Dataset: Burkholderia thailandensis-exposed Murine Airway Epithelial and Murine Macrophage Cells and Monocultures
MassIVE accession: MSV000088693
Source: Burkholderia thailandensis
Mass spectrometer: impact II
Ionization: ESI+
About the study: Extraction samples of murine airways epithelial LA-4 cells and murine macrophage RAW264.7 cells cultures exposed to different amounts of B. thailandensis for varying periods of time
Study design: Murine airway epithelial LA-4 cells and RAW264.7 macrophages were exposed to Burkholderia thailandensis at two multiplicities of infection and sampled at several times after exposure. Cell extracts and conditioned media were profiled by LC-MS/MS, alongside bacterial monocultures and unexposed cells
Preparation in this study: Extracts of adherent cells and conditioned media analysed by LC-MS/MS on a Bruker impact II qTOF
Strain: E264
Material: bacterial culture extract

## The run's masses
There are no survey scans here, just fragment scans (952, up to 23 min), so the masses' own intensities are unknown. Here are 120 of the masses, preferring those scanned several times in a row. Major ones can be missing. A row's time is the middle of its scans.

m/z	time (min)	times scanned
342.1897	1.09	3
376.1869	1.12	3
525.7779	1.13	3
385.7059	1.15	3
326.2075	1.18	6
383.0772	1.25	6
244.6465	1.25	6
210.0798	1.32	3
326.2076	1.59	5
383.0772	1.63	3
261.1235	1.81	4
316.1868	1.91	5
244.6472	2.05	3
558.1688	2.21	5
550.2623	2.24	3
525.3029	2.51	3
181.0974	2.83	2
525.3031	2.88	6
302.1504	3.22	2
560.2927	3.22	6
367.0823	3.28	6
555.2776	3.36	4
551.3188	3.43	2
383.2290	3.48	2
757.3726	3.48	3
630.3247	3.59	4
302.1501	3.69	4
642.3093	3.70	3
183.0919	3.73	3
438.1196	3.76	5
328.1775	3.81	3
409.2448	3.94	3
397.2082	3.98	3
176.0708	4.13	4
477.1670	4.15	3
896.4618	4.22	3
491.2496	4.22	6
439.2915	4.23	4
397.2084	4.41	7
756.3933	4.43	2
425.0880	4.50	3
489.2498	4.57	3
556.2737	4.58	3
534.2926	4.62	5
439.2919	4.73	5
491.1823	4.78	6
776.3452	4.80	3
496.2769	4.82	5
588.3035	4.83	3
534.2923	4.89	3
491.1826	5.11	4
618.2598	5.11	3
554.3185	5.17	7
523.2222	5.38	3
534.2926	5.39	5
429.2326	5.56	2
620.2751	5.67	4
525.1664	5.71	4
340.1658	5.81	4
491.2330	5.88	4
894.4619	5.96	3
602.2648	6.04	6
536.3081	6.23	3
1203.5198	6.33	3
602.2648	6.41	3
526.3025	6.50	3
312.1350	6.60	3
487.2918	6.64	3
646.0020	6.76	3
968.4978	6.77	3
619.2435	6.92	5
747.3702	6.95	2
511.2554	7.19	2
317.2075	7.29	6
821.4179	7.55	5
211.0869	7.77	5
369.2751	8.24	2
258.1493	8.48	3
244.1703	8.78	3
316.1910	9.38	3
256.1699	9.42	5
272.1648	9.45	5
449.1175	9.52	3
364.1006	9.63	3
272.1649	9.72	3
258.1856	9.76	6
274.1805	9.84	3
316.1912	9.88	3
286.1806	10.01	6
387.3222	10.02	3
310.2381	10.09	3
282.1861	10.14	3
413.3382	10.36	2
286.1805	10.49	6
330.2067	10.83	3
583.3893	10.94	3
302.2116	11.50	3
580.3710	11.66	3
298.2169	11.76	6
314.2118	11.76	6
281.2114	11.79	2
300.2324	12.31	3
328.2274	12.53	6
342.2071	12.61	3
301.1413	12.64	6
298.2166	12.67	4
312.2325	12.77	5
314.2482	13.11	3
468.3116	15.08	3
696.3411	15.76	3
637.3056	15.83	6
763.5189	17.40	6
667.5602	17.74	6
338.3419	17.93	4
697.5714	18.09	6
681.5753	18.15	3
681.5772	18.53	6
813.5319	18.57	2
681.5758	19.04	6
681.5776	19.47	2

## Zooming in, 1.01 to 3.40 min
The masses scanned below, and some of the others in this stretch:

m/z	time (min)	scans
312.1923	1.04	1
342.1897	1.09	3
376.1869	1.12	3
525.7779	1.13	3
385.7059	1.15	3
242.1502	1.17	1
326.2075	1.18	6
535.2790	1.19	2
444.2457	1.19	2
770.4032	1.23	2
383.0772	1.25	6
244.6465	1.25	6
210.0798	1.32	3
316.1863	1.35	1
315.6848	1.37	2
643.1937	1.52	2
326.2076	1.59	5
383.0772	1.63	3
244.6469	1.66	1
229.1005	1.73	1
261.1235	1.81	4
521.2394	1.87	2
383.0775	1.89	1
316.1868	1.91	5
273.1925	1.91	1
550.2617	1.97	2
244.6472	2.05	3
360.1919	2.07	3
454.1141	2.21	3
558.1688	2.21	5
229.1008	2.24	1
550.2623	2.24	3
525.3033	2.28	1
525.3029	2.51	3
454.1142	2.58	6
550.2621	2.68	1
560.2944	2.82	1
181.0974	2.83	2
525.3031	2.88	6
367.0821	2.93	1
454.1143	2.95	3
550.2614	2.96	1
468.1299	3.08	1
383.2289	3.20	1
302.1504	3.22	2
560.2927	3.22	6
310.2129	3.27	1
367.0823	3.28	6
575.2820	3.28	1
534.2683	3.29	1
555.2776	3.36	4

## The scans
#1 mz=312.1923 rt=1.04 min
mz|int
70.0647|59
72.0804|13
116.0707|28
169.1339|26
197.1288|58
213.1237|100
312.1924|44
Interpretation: Level 2: Val-pro-pro | C15H25N3O4 | [M+H]+ | CC(C)C(N)C(=O)N1CCCC1C(=O)N1CCCC1C(=O)O.
Peak assignments:
- m/z 70.0647 C4H8N+ pyrrolinium (proline/pyrrolidine immonium)
- m/z 72.0804 C4H10N+ valine immonium
- m/z 116.0707 C5H10NO2+ (piece *N1CCCC1C(=O)O)
- m/z 169.1339 C9H17N2O+ (piece *C1CCCN1C(=O)C(N)C(C)C)
- m/z 197.1288 C10H17N2O2+ (piece *C(=O)C1CCCN1C(=O)C(N)C(C)C)
- m/z 213.1237 C10H17N2O3+ (piece *N1CCCC1C(=O)N1CCCC1C(=O)O)
- m/z 312.1924 precursor

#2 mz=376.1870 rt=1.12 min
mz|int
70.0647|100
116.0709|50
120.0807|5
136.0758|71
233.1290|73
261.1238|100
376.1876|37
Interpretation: C19H26N3O5+; most likely C19H25N3O5 as [M+H]+. No structure assigned. Estimated probability 0.99.
Possible structures for C19H25N3O5 [M+H]+ (probability):
- Pro-Tyr-Pro, O=C(NC(Cc1ccc(O)cc1)C(=O)N1CCCC1C(=O)O)C1CCCN1 (46%)
- Tyr-Pro-Pro, NC(Cc1ccc(O)cc1)C(=O)N1CCCC1C(=O)N1CCCC1C(=O)O (6%)
- something else (48%)
Peak assignments:
- m/z 70.0647 C4H8N+
- m/z 116.0709 C5H10NO2+
- m/z 120.0807 C8H10N+
- m/z 136.0758 C8H10NO+
- m/z 233.1290 C13H17N2O2+
- m/z 261.1238 C14H17N2O3+
- m/z 376.1876 precursor

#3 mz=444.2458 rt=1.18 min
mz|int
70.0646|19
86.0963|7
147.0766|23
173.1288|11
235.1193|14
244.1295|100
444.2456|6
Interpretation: C19H34N5O7+; most likely C19H33N5O7 as [M+H]+. No structure assigned. Estimated probability 0.94.
Peak assignments:
- m/z 70.0646 C4H8N+
- m/z 86.0963 C5H12N+
- m/z 147.0766 C5H11N2O3+
- m/z 173.1288 C8H17N2O2+
- m/z 235.1193 C11H15N4O2+
- m/z 244.1295 C10H18N3O4+
- m/z 444.2456 precursor

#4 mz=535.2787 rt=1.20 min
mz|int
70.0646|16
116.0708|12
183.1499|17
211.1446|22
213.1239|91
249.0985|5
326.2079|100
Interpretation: Low-mass fragments fit 116.0708 C5H10NO2+. Candidate ion formulas, none certain: C24H44N2O9P+, score 0.16. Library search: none.

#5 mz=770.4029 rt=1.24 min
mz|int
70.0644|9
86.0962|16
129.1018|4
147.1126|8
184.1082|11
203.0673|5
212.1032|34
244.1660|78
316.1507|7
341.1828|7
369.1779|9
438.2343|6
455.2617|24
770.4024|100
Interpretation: C33H56N9O12+; most likely C33H55N9O12 as [M+H]+. No structure assigned. Estimated probability 0.94. Likely class: Peptidomimetics.
Possible structures for C33H55N9O12 [M+H]+ (probability):
- CCC(C)C(NC(=O)C(CC(=O)O)NC(=O)C(N)CO)C(=O)N1CCCC1C(=O)NC(CC(N)=O)C(=O)N1CCCC1C(=O)NC(CCCCN)C(=O)O (in silico) (6%)
- CC(C)CC(NC(=O)C(CC(=O)O)NC(=O)C(N)CO)C(=O)N1CCCC1C(=O)NC(CC(N)=O)C(=O)N1CCCC1C(=O)NC(CCCCN)C(=O)O (in silico) (4%)
- something else (90%)
Peak assignments:
- m/z 70.0644 C4H8N+
- m/z 86.0962 C5H12N+
- m/z 129.1018 C6H13N2O+
- m/z 147.1126 C6H15N2O2+
- m/z 184.1082 C8H14N3O2+
- m/z 203.0673 C8H7N6O+
- m/z 212.1032 C9H14N3O3+
- m/z 244.1660 C11H22N3O3+
- m/z 455.2617 C20H35N6O6+
- m/z 770.4024 precursor

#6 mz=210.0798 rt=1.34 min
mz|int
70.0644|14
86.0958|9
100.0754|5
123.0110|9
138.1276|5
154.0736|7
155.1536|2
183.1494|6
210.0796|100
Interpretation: [M+H]+ of C7H15NO4S: 3[N-Morpholino]propane sulfonic acid, O=S(=O)(O)CCCN1CCOCC1. Estimated probability 0.92. Likely class: Oxazinanes.
Possible structures for C7H15NO4S [M+H]+ (probability):
- 3[N-Morpholino]propane sulfonic acid, O=S(=O)(O)CCCN1CCOCC1 (92%)
- something else (8%)
Peak assignments:
- m/z 70.0644 C4H8N+
- m/z 86.0958 C5H12N+
- m/z 100.0754 C5H10NO+ methylene-morpholinium
- m/z 123.0110 C3H7O3S+
- m/z 210.0796 precursor

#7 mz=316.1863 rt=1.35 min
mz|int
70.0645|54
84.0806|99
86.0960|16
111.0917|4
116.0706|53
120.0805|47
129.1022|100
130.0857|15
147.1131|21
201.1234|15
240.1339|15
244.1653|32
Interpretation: C14H26N3O5+; most likely C14H25N3O5 as [M+H]+. No structure assigned. Estimated probability 0.98.
Possible structures for C14H25N3O5 [M+H]+ (probability):
- Ser-Ile-Pro, CCC(C)C(NC(=O)C(N)CO)C(=O)N1CCCC1C(=O)O (7%)
- Ser-Leu-Pro, CC(C)CC(NC(=O)C(N)CO)C(=O)N1CCCC1C(=O)O (6%)
- something else (87%)
Peak assignments:
- m/z 70.0645 C4H8N+
- m/z 84.0806 C5H10N+
- m/z 86.0960 C5H12N+
- m/z 111.0917 C6H11N2+
- m/z 116.0706 C5H10NO2+
- m/z 120.0805 C8H10N+
- m/z 129.1022 C6H13N2O+
- m/z 130.0857 C6H12NO2+
- m/z 147.1131 C6H15N2O2+
- m/z 201.1234 C9H17N2O3+
- m/z 240.1339 C11H18N3O3+
- m/z 244.1653 C11H22N3O3+

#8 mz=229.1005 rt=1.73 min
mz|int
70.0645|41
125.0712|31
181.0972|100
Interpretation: C10H17N2O2S+; most likely C10H16N2O2S as [M+H]+. No structure assigned. Estimated probability 0.97.
Possible structures for C10H16N2O2S [M+H]+ (probability):
- cyclo(methionylpropyl), CSCCC1NC(=O)C2CCCN2C1=O (35%)
- something else (65%)
Peak assignments:
- m/z 70.0645 C4H8N+
- m/z 125.0712 C6H9N2O+
- m/z 181.0972 C9H13N2O2+

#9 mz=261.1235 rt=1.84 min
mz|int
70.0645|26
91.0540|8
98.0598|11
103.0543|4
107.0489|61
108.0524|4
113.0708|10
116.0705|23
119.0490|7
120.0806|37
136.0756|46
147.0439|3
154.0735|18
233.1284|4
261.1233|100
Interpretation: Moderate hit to cyclo(tyrosyl-prolyl), O=C1NC(Cc2ccc(O)cc2)C(=O)N2CCCC12; C14H16N2O3 as [M+H]+. The formula is firmer than the structure.
Peak assignments:
- m/z 70.0645 C4H8N+
- m/z 91.0540 C7H7+
- m/z 98.0598 C5H8NO+
- m/z 107.0489 C7H7O+
- m/z 113.0708 C5H9N2O+
- m/z 119.0490 C8H7O+
- m/z 136.0756 C8H10NO+
- m/z 147.0439 C9H7O2+
- m/z 154.0735 C7H10N2O2+•
- m/z 233.1284 C13H17N2O2+
- m/z 261.1233 precursor

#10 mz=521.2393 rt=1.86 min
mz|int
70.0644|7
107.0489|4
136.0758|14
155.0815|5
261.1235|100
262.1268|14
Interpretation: Appears at about the same time as scan 9, and the two masses fit one molecule, C14H16N2O3, as [M+H]+ there and [2M+H]+ here. The ion is then C28H33N4O6+.
Peak assignments:
- m/z 70.0644 C4H8N+
- m/z 107.0489 C7H7O+
- m/z 136.0758 C8H10NO+
- m/z 155.0815 C7H11N2O2+
- m/z 261.1235 C14H17N2O3+

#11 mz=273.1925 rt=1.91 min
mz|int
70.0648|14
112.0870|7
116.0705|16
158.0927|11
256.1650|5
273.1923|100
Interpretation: C12H25N4O3+; most likely C12H24N4O3 as [M+H]+. No structure assigned. Estimated probability 0.98.
Possible structures for C12H24N4O3 [M+H]+ (probability):
- CCCCCC(=O)OC(=O)C(N)CCCN=C(N)N (11%)
- CCCCCC(=O)NC(N)=NCCCC(N)C(=O)O (in silico) (4%)
- something else (85%)
Peak assignments:
- m/z 70.0648 C4H8N+
- m/z 112.0870 C5H10N3+
- m/z 116.0705 C5H10NO2+
- m/z 158.0927 C6H12N3O2+
- m/z 256.1650 C12H22N3O3+
- m/z 273.1923 precursor

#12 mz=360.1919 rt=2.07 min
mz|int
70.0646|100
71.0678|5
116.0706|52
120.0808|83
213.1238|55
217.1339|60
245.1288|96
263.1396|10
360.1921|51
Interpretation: Likely Phe-Pro-Pro, NC(Cc1ccccc1)C(=O)N1CCCC1C(=O)N1CCCC1C(=O)O or a close isomer (C19H25N3O4, [M+H]+). Estimated probability 0.75. Likely class: Polypeptides.
Peak assignments:
- m/z 70.0646 C4H8N+
- m/z 116.0706 C5H10NO2+
- m/z 120.0808 C8H10N+
- m/z 213.1238 C10H17N2O3+
- m/z 217.1339 C13H17N2O+
- m/z 245.1288 C14H17N2O2+
- m/z 263.1396 C14H19N2O3+
- m/z 360.1921 precursor

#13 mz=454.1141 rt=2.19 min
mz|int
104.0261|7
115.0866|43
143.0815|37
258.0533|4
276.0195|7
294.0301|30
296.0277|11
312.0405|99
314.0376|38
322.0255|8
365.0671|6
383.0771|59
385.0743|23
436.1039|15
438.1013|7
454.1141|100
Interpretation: C17H26Cl2N3O7+; most likely C17H25Cl2N3O7 as [M+H]+. No structure assigned. Estimated probability 0.98.
Possible structures for C17H25Cl2N3O7 [M+H]+ (probability):
- CC(N)C(=O)NC(C)C(=O)NC1C2C(=C(O)OC1(C)C(Cl)Cl)C(=O)CC(O)C2O (in silico) (9%)
- CC(N)C(=O)CC(NC1C2C(C(=O)CC(O)C2O)C(=O)OC1(C)C(Cl)Cl)C(N)=O (8%)
- something else (83%)
Peak assignments:
- m/z 104.0261 C4H7ClN+
- m/z 115.0866 C5H11N2O+
- m/z 143.0815 C6H11N2O2+
- m/z 258.0533 C11H13ClNO4+
- m/z 276.0195 C11H12Cl2NO3+
- m/z 294.0301 C11H14Cl2NO4+
- m/z 296.0277 C8H11ClN3O7+
- m/z 312.0405 C11H16Cl2NO5+
- m/z 365.0671 C14H19Cl2N2O5+
- m/z 383.0771 C14H21Cl2N2O6+
- m/z 436.1039 C17H24Cl2N3O6+
- m/z 454.1141 precursor

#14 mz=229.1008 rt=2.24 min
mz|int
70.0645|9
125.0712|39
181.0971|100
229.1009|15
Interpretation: C10H17N2O2S+; most likely C10H16N2O2S as [M+H]+. No structure assigned. Estimated probability 0.98.
Possible structures for C10H16N2O2S [M+H]+ (probability):
- cyclo(methionylpropyl), CSCCC1NC(=O)C2CCCN2C1=O (57%)
- something else (43%)
Peak assignments:
- m/z 70.0645 C4H8N+
- m/z 125.0712 C6H9N2O+
- m/z 181.0971 C9H13N2O2+
- m/z 229.1009 precursor

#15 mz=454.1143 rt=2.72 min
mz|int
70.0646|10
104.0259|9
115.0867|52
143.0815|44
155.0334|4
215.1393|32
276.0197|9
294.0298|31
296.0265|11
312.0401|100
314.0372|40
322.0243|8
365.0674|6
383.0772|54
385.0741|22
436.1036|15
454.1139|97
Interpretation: C17H26Cl2N3O7+; most likely C17H25Cl2N3O7 as [M+H]+. No structure assigned. Estimated probability 0.96.
Possible structures for C17H25Cl2N3O7 [M+H]+ (probability):
- CC(N)C(=O)NC(C)C(=O)NC1C2C(=C(O)OC1(C)C(Cl)Cl)C(=O)CC(O)C2O (in silico) (9%)
- CC(N)C(=O)CC(NC1C2C(C(=O)CC(O)C2O)C(=O)OC1(C)C(Cl)Cl)C(N)=O (8%)
- something else (83%)
Peak assignments:
- m/z 70.0646 C4H8N+
- m/z 104.0259 C4H7ClN+
- m/z 115.0867 C5H11N2O+
- m/z 143.0815 C6H11N2O2+
- m/z 155.0334 C7H7O4+
- m/z 215.1393 C10H19N2O3+
- m/z 276.0197 C11H12Cl2NO3+
- m/z 294.0298 C11H14Cl2NO4+
- m/z 312.0401 C11H16Cl2NO5+
- m/z 322.0243 C12H14Cl2NO5+
- m/z 365.0674 C14H19Cl2N2O5+
- m/z 383.0772 C14H21Cl2N2O6+
- m/z 436.1036 C17H24Cl2N3O6+
- m/z 454.1139 precursor

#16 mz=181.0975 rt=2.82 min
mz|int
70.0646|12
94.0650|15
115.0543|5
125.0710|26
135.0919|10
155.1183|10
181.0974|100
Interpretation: Ion formula probably C9H13N2O2+. Estimated probability 0.51.
Peak assignments:
- m/z 70.0646 C4H8N+
- m/z 94.0650 C6H8N+
- m/z 125.0710 C6H9N2O+
- m/z 135.0919 C8H11N2+
- m/z 181.0974 precursor

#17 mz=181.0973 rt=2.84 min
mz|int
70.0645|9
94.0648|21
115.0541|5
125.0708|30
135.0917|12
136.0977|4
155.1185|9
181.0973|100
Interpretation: Ion formula C9H13N2O2+; adduct and structure open. Estimated probability 0.99.
Peak assignments:
- m/z 70.0645 C4H8N+
- m/z 94.0648 C6H8N+
- m/z 125.0708 C6H9N2O+
- m/z 135.0917 C8H11N2+
- m/z 181.0973 precursor

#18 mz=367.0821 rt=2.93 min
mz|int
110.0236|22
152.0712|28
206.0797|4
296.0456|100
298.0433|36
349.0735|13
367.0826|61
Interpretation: C14H21Cl2N2O5+; most likely C14H20Cl2N2O5 as [M+H]+. No structure assigned. Estimated probability 0.94.
Possible structures for C14H20Cl2N2O5 [M+H]+ (probability):
- CC(N)C(=O)NC1C2CC(O)CC(O)=C2C(=O)OC1(C)C(Cl)Cl (47%)
- CC(N)C(=O)NC1C2C(=C(O)CCC2O)C(=O)OC1(C)C(Cl)Cl (18%)
- something else (35%)
Peak assignments:
- m/z 110.0236 C5H4NO2+
- m/z 152.0712 C8H10NO2+
- m/z 296.0456 C11H16Cl2NO4+
- m/z 367.0826 precursor

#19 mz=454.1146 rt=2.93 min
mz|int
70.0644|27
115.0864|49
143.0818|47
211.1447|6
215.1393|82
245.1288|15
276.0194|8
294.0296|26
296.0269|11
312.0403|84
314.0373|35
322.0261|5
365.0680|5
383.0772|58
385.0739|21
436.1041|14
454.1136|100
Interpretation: C17H26Cl2N3O7+; most likely C17H25Cl2N3O7 as [M+H]+. No structure assigned. Estimated probability 0.95.
Possible structures for C17H25Cl2N3O7 [M+H]+ (probability):
- CC(N)C(=O)CC(NC1C2C(C(=O)CC(O)C2O)C(=O)OC1(C)C(Cl)Cl)C(N)=O (13%)
- CC(N)C(=O)NC(C)C(=O)NC1C2C(=C(O)OC1(C)C(Cl)Cl)C(=O)CC(O)C2O (in silico) (9%)
- something else (78%)
Peak assignments:
- m/z 70.0644 C4H8N+
- m/z 115.0864 C5H11N2O+
- m/z 143.0818 C6H11N2O2+
- m/z 211.1447 C11H19N2O2+
- m/z 215.1393 C10H19N2O3+
- m/z 245.1288 C14H17N2O2+
- m/z 276.0194 C11H12Cl2NO3+
- m/z 294.0296 C11H14Cl2NO4+
- m/z 312.0403 C11H16Cl2NO5+
- m/z 383.0772 C14H21Cl2N2O6+
- m/z 436.1041 C17H24Cl2N3O6+
- m/z 454.1136 precursor

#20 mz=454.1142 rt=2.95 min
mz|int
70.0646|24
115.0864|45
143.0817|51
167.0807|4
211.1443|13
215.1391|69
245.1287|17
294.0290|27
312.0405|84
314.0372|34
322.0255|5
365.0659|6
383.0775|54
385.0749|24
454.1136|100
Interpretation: C17H26Cl2N3O7+; most likely C17H25Cl2N3O7 as [M+H]+. No structure assigned. Estimated probability 0.94.
Possible structures for C17H25Cl2N3O7 [M+H]+ (probability):
- CC(N)C(=O)CC(NC1C2C(C(=O)CC(O)C2O)C(=O)OC1(C)C(Cl)Cl)C(N)=O (13%)
- CC(N)C(=O)NC(C)C(=O)NC1C2C(=C(O)OC1(C)C(Cl)Cl)C(=O)CC(O)C2O (in silico) (9%)
- something else (78%)
Peak assignments:
- m/z 70.0646 C4H8N+
- m/z 115.0864 C5H11N2O+
- m/z 143.0817 C6H11N2O2+
- m/z 167.0807 C8H11N2O2+
- m/z 211.1443 C11H19N2O2+
- m/z 215.1391 C10H19N2O3+
- m/z 245.1287 C14H17N2O2+
- m/z 294.0290 C11H14Cl2NO4+
- m/z 312.0405 C11H16Cl2NO5+
- m/z 365.0659 C14H19Cl2N2O5+
- m/z 383.0775 C14H21Cl2N2O6+
- m/z 454.1136 precursor

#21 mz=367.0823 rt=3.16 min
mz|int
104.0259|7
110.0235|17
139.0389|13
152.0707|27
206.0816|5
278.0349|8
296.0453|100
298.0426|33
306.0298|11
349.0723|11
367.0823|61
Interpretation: C14H21Cl2N2O5+; most likely C14H20Cl2N2O5 as [M+H]+. No structure assigned. Estimated probability 0.98.
Possible structures for C14H20Cl2N2O5 [M+H]+ (probability):
- CC(N)C(=O)NC1C2CC(O)CC(O)=C2C(=O)OC1(C)C(Cl)Cl (47%)
- CC(N)C(=O)NC1C2C(=C(O)CCC2O)C(=O)OC1(C)C(Cl)Cl (18%)
- something else (35%)
Peak assignments:
- m/z 104.0259 C4H7ClN+
- m/z 110.0235 C5H4NO2+
- m/z 139.0389 C7H7O3+
- m/z 152.0707 C8H10NO2+
- m/z 206.0816 C11H12NO3+
- m/z 278.0349 C11H14Cl2NO3+
- m/z 296.0453 C11H16Cl2NO4+
- m/z 306.0298 C12H14Cl2NO4+
- m/z 349.0723 C14H19Cl2N2O4+
- m/z 367.0823 precursor

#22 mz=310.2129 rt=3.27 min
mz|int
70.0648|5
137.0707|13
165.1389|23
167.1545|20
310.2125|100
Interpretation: C16H28N3O3+; most likely C16H27N3O3 as [M+H]+. No structure assigned. Estimated probability 0.88.
Peak assignments:
- m/z 70.0648 C4H8N+
- m/z 137.0707 C7H9N2O+
- m/z 165.1389 C10H17N2+
- m/z 167.1545 C10H19N2+
- m/z 310.2125 precursor

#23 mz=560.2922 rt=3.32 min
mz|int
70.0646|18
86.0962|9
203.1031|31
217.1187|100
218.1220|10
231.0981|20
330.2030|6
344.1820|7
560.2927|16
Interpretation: C24H42N5O10+; most likely C24H41N5O10 as [M+H]+. No structure assigned. Estimated probability 0.98. Likely class: Polypeptides.
Possible structures for C24H41N5O10 [M+H]+ (probability):
- CCC(C)C(NC(=O)C(CCC(=O)O)NC(=O)C(N)C(C)O)C(=O)N1CCCC1C(=O)NC(C(=O)O)C(C)O (in silico) (12%)
- CC(C)CC(NC(=O)C(CCC(=O)O)NC(=O)C(N)C(C)O)C(=O)N1CCCC1C(=O)NC(C(=O)O)C(C)O (in silico) (7%)
- something else (81%)
Peak assignments:
- m/z 70.0646 C4H8N+
- m/z 86.0962 C5H12N+
- m/z 203.1031 C8H15N2O4+
- m/z 217.1187 C9H17N2O4+
- m/z 231.0981 C9H15N2O5+
- m/z 330.2030 C15H28N3O5+
- m/z 344.1820 C15H26N3O6+
- m/z 560.2927 precursor

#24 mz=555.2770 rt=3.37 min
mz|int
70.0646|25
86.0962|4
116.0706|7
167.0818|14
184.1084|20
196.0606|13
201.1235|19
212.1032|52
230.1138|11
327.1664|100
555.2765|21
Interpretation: C24H39N6O9+; most likely C24H38N6O9 as [M+H]+. No structure assigned. Estimated probability 0.97. Likely class: Polypeptides.
Possible structures for C24H38N6O9 [M+H]+ (probability):
- CCC(C)C(NC(=O)C(N)CC(=O)O)C(=O)N1CCCC1C(=O)NC(CC(N)=O)C(=O)N1CCCC1C(=O)O (in silico) (7%)
- CC(C)CC(NC(=O)C(N)CC(=O)O)C(=O)N1CCCC1C(=O)NC(CC(N)=O)C(=O)N1CCCC1C(=O)O (in silico) (3%)
- something else (90%)
Peak assignments:
- m/z 70.0646 C4H8N+
- m/z 86.0962 C5H12N+
- m/z 116.0706 C5H10NO2+
- m/z 167.0818 C8H11N2O2+
- m/z 184.1084 C8H14N3O2+
- m/z 196.0606 C9H10NO4+
- m/z 201.1235 C9H17N2O3+
- m/z 212.1032 C9H14N3O3+
- m/z 230.1138 C9H16N3O4+
- m/z 327.1664 C14H23N4O5+
- m/z 555.2765 precursor

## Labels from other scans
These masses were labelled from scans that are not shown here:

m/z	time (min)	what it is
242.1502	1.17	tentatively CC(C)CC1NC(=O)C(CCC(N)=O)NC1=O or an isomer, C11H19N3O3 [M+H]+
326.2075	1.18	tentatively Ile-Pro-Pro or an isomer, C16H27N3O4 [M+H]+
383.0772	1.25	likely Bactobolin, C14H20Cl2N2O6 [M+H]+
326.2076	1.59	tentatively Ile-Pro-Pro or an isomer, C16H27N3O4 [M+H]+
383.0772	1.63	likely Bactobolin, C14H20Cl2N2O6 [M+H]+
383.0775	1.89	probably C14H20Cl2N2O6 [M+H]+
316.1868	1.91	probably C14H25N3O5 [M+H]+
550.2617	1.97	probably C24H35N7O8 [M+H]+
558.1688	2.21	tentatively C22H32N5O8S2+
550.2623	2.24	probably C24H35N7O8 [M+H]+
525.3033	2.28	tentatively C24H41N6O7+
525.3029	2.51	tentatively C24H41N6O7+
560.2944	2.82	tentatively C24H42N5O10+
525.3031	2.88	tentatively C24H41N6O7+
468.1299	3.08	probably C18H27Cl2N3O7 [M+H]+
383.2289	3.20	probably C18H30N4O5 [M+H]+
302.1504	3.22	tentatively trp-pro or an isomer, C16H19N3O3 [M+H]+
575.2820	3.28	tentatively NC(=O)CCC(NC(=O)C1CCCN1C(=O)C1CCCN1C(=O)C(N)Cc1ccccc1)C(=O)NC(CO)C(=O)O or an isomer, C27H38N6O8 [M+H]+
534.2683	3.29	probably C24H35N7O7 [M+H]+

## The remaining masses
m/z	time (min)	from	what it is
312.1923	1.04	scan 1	putatively Val-pro-pro, C15H25N3O4 [M+H]+
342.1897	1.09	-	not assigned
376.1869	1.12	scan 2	probably C19H25N3O5 [M+H]+
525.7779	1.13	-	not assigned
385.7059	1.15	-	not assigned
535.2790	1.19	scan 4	not assigned
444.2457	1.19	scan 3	probably C19H33N5O7 [M+H]+
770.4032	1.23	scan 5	probably C33H55N9O12 [M+H]+
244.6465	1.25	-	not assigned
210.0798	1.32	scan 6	3[N-Morpholino]propane sulfonic acid, C7H15NO4S [M+H]+, usually a lab contaminant
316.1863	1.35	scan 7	probably C14H25N3O5 [M+H]+
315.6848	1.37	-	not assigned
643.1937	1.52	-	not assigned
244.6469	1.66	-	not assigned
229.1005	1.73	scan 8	probably C10H16N2O2S [M+H]+
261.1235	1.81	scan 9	tentatively cyclo(tyrosyl-prolyl) or an isomer, C14H16N2O3 [M+H]+
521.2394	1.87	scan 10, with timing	probably [2M+H]+ of the molecule that gives 261.1235 (tentatively cyclo(tyrosyl-prolyl) or an isomer)
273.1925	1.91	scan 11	probably C12H24N4O3 [M+H]+
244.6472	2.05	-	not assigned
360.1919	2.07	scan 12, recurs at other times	likely Phe-Pro-Pro or an isomer, C19H25N3O4 [M+H]+ (perhaps background, or a peak's tail)
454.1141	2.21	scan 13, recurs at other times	probably C17H25Cl2N3O7 [M+H]+ (perhaps background, or a peak's tail)
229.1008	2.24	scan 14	probably C10H16N2O2S [M+H]+
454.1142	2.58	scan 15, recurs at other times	probably C17H25Cl2N3O7 [M+H]+ (perhaps background, or a peak's tail)
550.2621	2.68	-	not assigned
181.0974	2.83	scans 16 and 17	tentatively C9H13N2O2+
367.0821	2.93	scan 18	probably C14H20Cl2N2O5 [M+H]+
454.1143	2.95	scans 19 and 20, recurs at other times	probably C17H25Cl2N3O7 [M+H]+ (perhaps background, or a peak's tail)
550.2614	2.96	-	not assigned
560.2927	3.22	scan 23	probably C24H41N5O10 [M+H]+
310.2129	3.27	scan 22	probably C16H27N3O3 [M+H]+
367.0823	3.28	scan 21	probably C14H20Cl2N2O5 [M+H]+
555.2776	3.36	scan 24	probably C24H38N6O9 [M+H]+

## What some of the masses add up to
- At 1.81 min, 2 masses probably come from one molecule, tentatively cyclo(tyrosyl-prolyl) or an isomer (C14H16N2O3): 261.1235 [M+H]+ and 521.2394 [2M+H]+.